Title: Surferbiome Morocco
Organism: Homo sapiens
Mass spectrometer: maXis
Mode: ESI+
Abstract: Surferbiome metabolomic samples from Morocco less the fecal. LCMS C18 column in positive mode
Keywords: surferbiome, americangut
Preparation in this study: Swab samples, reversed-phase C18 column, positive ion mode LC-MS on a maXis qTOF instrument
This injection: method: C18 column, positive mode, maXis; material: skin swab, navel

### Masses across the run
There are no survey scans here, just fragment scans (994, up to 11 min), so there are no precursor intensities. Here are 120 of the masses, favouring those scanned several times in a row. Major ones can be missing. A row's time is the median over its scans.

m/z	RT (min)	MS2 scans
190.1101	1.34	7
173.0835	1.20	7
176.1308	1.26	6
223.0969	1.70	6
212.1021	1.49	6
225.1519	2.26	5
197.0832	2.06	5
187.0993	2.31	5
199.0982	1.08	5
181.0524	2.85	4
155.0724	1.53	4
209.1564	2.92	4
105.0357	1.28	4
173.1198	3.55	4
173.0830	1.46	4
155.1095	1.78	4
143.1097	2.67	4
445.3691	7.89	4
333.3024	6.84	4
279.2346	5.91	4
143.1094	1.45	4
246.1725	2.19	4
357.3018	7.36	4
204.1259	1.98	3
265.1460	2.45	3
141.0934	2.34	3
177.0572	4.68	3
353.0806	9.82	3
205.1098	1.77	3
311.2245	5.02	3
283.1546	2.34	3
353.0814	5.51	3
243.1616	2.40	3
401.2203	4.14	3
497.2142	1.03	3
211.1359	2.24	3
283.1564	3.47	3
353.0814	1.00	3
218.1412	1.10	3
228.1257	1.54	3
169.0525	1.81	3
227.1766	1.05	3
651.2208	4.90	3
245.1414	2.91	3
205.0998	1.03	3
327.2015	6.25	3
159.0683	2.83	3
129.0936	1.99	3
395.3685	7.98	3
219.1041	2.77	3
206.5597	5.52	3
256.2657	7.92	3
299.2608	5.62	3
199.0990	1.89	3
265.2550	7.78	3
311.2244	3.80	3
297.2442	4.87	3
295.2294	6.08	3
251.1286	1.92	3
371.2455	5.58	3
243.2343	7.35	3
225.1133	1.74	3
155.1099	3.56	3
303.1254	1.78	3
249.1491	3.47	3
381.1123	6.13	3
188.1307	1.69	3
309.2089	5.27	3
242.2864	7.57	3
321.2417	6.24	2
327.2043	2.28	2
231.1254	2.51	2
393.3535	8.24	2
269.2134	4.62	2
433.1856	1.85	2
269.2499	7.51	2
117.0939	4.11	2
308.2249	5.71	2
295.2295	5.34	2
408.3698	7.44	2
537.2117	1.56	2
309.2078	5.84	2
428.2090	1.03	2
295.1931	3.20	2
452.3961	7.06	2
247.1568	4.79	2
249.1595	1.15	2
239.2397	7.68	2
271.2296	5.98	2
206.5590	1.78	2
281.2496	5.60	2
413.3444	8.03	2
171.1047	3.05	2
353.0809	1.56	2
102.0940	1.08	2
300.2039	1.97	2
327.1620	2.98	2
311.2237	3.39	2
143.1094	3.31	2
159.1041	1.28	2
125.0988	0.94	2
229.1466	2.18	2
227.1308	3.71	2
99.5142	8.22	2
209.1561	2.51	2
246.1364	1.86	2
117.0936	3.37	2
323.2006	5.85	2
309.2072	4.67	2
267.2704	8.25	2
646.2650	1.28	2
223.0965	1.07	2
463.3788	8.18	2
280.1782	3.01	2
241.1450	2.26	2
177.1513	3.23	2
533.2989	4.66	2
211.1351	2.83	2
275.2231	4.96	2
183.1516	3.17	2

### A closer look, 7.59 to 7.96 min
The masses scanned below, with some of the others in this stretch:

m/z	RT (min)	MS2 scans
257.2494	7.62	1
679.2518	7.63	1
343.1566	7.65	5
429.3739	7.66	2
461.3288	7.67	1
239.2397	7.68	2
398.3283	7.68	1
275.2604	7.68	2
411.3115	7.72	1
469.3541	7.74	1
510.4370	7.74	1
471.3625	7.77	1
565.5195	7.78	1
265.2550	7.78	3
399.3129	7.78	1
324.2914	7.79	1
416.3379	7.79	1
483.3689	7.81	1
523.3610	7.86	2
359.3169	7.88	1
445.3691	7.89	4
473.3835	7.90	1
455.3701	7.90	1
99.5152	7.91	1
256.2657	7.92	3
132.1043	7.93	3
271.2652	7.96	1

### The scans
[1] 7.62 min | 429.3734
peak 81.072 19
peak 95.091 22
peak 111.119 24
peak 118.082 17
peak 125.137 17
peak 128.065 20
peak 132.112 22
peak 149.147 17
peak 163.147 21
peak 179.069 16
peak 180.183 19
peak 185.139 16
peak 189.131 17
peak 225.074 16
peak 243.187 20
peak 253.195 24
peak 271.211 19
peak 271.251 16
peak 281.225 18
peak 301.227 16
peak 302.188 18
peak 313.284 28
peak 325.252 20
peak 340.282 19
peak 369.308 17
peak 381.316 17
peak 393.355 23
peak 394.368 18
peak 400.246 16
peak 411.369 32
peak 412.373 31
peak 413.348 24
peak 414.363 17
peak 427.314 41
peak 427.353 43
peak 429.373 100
Tentative composition C29H49O2+. This scan alone may not settle the call. Much of the strong signal is not assigned to this ion.

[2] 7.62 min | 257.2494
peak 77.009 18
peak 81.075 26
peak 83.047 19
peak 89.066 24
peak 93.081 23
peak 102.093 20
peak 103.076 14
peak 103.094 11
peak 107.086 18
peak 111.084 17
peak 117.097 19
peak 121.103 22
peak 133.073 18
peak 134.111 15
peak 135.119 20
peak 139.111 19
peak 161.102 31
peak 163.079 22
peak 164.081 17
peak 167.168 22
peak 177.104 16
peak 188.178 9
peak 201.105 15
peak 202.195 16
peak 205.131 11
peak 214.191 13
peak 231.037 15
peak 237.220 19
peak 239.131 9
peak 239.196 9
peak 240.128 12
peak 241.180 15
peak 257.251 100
The ion is C16H33O2+. This scan alone may not settle the call. Much of the strong signal is not assigned to this ion.

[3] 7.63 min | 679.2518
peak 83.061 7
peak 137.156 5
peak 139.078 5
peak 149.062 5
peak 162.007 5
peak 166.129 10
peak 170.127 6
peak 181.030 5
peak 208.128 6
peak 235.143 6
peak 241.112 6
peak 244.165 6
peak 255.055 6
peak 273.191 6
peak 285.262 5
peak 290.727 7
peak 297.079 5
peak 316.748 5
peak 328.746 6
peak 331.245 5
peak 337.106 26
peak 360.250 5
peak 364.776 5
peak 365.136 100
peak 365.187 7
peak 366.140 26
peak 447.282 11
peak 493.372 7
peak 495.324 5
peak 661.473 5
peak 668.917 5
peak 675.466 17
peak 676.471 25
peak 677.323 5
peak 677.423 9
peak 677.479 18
By mass alone: 83.061 C4H7N2+. Candidate ion formulas, none certain: C24H40N8O13P+, score 0.09.

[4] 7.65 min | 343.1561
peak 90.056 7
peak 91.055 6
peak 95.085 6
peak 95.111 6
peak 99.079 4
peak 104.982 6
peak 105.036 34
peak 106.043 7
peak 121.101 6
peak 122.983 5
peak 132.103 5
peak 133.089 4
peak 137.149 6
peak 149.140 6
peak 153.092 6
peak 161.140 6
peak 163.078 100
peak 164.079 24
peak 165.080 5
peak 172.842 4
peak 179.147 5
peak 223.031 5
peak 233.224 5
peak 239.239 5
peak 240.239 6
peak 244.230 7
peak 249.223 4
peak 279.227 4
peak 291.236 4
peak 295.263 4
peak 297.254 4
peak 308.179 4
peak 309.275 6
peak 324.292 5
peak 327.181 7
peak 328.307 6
Tentatively Di(propylene glycol) dibenzoate, CC(COCC(C)OC(=O)c1ccccc1)OC(=O)c1ccccc1 (C20H22O5, [M+H]+). Class: Benzene and substituted derivatives.
Peak assignments: 91.055 C7H7+ | 95.085 C7H11+ | 104.982 C2HO5+ | 105.036 C7H5O+ | 121.101 C9H13+ | 153.092 C9H13O2+ | 163.078 C10H11O2+ | 179.147 C12H19O+
Structure candidates for C20H22O5 [M+H]+, most likely first: Di(propylene glycol) dibenzoate, CC(COCC(C)OC(=O)c1ccccc1)OC(=O)c1ccccc1, p=0.54 | 2-(2-benzoyloxypropoxy)propyl benzoate, CC(COC(=O)c1ccccc1)OCC(C)OC(=O)c1ccccc1, p=0.08 | 3-(3-benzoyloxypropoxy)propyl benzoate, O=C(OCCCOCCCOC(=O)c1ccccc1)c1ccccc1, p=0.06 | something else, p=0.32

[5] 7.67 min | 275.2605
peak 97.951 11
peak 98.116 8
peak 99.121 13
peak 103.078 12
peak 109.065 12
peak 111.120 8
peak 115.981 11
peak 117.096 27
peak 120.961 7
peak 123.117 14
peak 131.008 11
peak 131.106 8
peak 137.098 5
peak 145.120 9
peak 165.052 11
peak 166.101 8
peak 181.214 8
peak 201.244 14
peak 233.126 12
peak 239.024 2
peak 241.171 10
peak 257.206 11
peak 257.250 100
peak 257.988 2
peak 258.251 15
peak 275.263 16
Tentative composition C16H35O3+. Another ion of the same compound would help confirm this.

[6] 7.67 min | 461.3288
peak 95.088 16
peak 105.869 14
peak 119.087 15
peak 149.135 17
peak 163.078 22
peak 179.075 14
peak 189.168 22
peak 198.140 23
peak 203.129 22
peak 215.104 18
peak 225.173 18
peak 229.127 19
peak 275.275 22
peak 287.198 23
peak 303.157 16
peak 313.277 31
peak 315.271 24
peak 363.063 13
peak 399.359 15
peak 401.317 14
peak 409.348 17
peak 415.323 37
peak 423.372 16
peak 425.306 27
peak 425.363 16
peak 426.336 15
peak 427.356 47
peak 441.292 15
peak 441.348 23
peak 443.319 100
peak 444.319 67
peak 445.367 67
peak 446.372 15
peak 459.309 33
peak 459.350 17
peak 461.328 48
Tentative composition C28H45O5+.

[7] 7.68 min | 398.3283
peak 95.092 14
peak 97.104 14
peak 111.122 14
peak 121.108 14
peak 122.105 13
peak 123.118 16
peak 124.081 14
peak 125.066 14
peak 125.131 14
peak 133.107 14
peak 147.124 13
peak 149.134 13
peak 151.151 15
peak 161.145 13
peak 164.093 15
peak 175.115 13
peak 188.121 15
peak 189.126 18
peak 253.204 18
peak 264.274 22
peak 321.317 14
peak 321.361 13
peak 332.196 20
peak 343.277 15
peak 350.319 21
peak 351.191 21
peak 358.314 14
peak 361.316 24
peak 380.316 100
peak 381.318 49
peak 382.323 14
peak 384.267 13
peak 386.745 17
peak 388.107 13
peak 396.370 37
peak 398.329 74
Tentative composition C23H44NO4+.

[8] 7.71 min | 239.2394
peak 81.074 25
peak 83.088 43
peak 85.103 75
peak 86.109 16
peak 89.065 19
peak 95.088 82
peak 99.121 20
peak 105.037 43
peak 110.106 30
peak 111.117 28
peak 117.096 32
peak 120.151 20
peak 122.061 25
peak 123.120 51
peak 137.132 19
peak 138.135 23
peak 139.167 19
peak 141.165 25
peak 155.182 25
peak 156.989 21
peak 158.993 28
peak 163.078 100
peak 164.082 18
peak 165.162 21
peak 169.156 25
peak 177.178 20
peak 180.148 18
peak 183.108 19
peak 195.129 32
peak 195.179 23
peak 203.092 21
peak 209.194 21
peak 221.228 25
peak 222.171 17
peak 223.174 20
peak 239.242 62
Mass differences fit H2O to 221.228. By mass alone: 155.182 C11H23+, 141.165 C10H21+, 123.120 C9H15+, 111.117 C8H15+, 85.103 C6H13+.

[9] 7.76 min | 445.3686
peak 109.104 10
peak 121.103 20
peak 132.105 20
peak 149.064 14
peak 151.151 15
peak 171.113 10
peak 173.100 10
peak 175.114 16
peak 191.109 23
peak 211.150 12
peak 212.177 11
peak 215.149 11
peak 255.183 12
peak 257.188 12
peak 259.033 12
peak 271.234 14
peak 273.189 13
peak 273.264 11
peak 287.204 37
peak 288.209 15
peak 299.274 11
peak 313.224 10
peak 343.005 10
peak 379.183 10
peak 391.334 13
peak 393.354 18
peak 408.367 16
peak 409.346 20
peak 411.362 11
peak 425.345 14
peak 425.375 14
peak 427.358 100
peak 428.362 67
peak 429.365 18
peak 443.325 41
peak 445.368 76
Tentative composition C29H49O3+. This scan alone may not settle the call.

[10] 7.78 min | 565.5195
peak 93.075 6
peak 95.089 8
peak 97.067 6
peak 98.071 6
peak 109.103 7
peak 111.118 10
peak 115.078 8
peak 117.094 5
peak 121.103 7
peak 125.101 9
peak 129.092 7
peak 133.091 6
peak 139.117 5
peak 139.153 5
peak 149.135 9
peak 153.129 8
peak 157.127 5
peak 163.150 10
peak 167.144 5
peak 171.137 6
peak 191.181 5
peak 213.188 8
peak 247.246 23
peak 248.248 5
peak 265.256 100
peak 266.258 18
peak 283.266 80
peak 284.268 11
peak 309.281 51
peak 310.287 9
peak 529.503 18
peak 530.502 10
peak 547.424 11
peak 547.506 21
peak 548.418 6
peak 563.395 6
The ion is C36H69O4+.
Peak assignments: 97.067 C6H9O+ | 109.103 C8H13+ | 111.118 C8H15+ | 115.078 C6H11O2+ | 121.103 C9H13+ | 129.092 C7H13O2+ | 149.135 C11H17+ | 153.129 C10H17O+ | 163.150 C12H19+ | 167.144 C11H19O+ | 191.181 C14H23+ | 213.188 C13H25O2+ | 247.246 C18H31+ | 265.256 C18H33O+ | 283.266 C18H35O2+ | 309.281 C20H37O2+ | 529.503 C36H65O2+ loss of 2 H2O

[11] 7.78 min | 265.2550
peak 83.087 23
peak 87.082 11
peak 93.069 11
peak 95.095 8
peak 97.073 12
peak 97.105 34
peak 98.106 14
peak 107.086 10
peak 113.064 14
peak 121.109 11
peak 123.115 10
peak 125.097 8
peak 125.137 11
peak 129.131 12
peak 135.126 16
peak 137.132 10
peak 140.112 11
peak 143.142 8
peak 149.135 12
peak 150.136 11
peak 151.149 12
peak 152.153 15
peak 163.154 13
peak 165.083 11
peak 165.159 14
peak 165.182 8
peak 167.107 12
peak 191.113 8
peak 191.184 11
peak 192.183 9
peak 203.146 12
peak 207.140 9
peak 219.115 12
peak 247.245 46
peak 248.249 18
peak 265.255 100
The ion is C18H33O+.

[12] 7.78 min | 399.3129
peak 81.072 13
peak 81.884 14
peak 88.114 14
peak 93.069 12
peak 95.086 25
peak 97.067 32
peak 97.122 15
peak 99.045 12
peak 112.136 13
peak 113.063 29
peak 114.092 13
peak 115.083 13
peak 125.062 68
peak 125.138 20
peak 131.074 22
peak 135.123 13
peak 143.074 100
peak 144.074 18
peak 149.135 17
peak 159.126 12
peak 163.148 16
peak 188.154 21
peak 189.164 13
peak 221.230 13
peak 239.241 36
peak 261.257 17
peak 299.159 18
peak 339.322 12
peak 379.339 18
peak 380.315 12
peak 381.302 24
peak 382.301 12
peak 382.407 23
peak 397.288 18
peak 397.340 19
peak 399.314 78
Tentative composition C23H43O5+. Much of the strong signal is not assigned to this ion.

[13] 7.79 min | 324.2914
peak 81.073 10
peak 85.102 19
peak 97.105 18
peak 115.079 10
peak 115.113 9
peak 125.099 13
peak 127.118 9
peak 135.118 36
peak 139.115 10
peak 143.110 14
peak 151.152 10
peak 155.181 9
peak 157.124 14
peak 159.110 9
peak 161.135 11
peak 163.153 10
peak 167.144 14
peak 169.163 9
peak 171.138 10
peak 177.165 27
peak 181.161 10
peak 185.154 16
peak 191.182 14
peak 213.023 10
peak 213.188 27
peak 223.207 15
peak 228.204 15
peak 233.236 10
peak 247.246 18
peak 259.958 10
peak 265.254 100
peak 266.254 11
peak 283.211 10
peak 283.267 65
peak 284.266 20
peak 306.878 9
Tentative composition C20H38NO2+.
Peak assignments: 85.102 C6H13+ | 115.113 C7H15O+ | 135.118 C10H15+ | 155.181 C11H23+ | 157.124 C9H17O2+ | 161.135 C12H17+ | 167.144 C11H19O+ | 171.138 C10H19O2+ | 177.165 C13H21+ | 181.161 C12H21O+ | 185.154 C11H21O2+ | 191.182 C14H23+ | 213.188 C13H25O2+ | 223.207 C15H27O+ | 247.246 C18H31+ loss of C2H7NO2 | 265.254 C18H33O+ loss of C2H5NO | 283.267 C18H35O2+ loss of C2H3N

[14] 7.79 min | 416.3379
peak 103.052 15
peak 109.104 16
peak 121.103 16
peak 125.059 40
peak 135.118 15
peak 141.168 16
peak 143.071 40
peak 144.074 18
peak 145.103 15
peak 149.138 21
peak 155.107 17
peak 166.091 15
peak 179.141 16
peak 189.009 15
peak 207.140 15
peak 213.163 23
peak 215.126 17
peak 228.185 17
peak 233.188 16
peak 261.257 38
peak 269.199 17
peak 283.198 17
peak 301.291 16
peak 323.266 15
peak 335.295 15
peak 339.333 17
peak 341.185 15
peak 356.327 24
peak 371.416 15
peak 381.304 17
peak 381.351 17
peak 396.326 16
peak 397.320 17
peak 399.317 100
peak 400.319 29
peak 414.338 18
Mass differences fit H2O + NH3 to 381.304. By mass alone: 135.118 C10H15+, 121.103 C9H13+.

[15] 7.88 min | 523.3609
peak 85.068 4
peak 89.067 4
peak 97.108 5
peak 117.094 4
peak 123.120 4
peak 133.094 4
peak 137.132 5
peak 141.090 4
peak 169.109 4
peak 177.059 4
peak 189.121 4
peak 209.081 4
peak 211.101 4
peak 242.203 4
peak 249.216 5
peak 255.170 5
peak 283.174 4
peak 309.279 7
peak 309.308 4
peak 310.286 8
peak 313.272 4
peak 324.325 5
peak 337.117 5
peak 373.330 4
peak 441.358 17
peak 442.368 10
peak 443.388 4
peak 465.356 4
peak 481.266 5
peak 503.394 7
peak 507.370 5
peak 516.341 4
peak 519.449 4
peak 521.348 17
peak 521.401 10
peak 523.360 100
Tentative composition C28H52NaO7+. Another ion of the same compound would help confirm this.

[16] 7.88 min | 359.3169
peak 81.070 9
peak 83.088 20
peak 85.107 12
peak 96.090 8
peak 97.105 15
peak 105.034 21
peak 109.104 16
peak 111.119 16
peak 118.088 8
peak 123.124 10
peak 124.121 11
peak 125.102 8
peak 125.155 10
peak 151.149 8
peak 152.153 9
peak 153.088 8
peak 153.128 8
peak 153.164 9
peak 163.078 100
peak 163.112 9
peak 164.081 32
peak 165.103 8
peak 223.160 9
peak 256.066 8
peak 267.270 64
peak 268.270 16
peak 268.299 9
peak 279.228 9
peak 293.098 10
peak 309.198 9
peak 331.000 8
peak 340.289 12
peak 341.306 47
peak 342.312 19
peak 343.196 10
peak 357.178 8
Tentative composition C21H43O4+. Much of the strong signal is not assigned to this ion.

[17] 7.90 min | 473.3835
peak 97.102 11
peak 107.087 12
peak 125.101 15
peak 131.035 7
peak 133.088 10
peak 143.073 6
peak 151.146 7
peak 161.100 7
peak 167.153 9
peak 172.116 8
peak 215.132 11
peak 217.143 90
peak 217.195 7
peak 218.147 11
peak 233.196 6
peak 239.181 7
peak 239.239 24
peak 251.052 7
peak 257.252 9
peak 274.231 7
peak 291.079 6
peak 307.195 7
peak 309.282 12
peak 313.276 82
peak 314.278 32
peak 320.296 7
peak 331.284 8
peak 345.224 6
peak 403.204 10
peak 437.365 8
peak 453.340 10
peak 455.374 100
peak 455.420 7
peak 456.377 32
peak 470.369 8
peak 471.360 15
Tentative composition C27H53O6+.
Peak assignments: 97.102 C7H13+ | 107.087 C8H11+ | 131.035 C5H7O4+ | 143.073 C7H11O3+ | 215.132 C11H19O4+ | 217.143 C11H21O4+ | 217.195 C16H25+ | 239.181 C18H23+ | 239.239 C16H31O+ | 257.252 C16H33O2+ | 309.282 C20H37O2+ | 313.276 C19H37O3+ | 331.284 C19H39O4+ | 437.365 C27H49O4+ loss of 2 H2O | 455.374 C27H51O5+ loss of H2O

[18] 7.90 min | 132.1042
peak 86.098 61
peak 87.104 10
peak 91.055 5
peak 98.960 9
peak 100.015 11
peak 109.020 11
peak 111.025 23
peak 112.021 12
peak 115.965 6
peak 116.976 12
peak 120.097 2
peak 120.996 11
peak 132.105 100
Mass differences fit CH2O2 to 86.098. By mass alone: 86.098 C5H12N+. Commonly read as 86.098 (leucine or isoleucine immonium), though other structures fit.

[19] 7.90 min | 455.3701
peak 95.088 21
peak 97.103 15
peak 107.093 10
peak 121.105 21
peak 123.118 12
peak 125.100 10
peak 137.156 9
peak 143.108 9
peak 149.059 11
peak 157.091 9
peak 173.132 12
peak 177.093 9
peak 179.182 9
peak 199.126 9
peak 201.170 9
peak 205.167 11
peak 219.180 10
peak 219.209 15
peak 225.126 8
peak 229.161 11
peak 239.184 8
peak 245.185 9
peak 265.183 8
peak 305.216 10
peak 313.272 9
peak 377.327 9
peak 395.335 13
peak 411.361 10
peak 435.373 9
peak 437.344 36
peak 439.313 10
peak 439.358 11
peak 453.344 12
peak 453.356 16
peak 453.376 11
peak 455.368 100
Mass differences fit C6H6 to 377.327. By mass alone: 123.118 C9H15+, 97.103 C7H13+, 95.088 C7H11+.

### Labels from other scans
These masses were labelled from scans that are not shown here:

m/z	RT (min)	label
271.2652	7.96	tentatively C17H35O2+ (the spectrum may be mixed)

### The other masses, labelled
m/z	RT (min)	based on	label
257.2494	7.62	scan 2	probably C16H33O2+ (the spectrum may be mixed)
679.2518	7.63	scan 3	no label
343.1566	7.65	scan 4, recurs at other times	tentatively Di(propylene glycol) dibenzoate, C20H22O5 [M+H]+, usually a lab contaminant (perhaps background, or a peak's tail)
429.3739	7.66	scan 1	tentatively C29H49O2+ (the spectrum may be mixed)
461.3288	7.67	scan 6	tentatively C28H45O5+
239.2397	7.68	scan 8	no label
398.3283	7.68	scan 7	tentatively C23H44NO4+
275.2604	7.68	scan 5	tentatively C16H35O3+
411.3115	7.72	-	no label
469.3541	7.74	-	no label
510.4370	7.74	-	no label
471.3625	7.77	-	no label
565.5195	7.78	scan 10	C36H69O4+
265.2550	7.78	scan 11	probably C18H33O+
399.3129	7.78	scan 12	tentatively C23H43O5+ (the spectrum may be mixed)
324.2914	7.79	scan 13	tentatively C20H38NO2+
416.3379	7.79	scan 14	no label
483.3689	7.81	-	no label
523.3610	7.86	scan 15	tentatively C28H52NaO7+
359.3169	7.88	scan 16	tentatively C21H43O4+ (the spectrum may be mixed)
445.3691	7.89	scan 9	tentatively C29H49O3+
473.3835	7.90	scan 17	tentatively C27H53O6+
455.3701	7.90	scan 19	no label
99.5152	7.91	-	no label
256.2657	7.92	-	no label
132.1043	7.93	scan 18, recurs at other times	no label (perhaps background, or a peak's tail)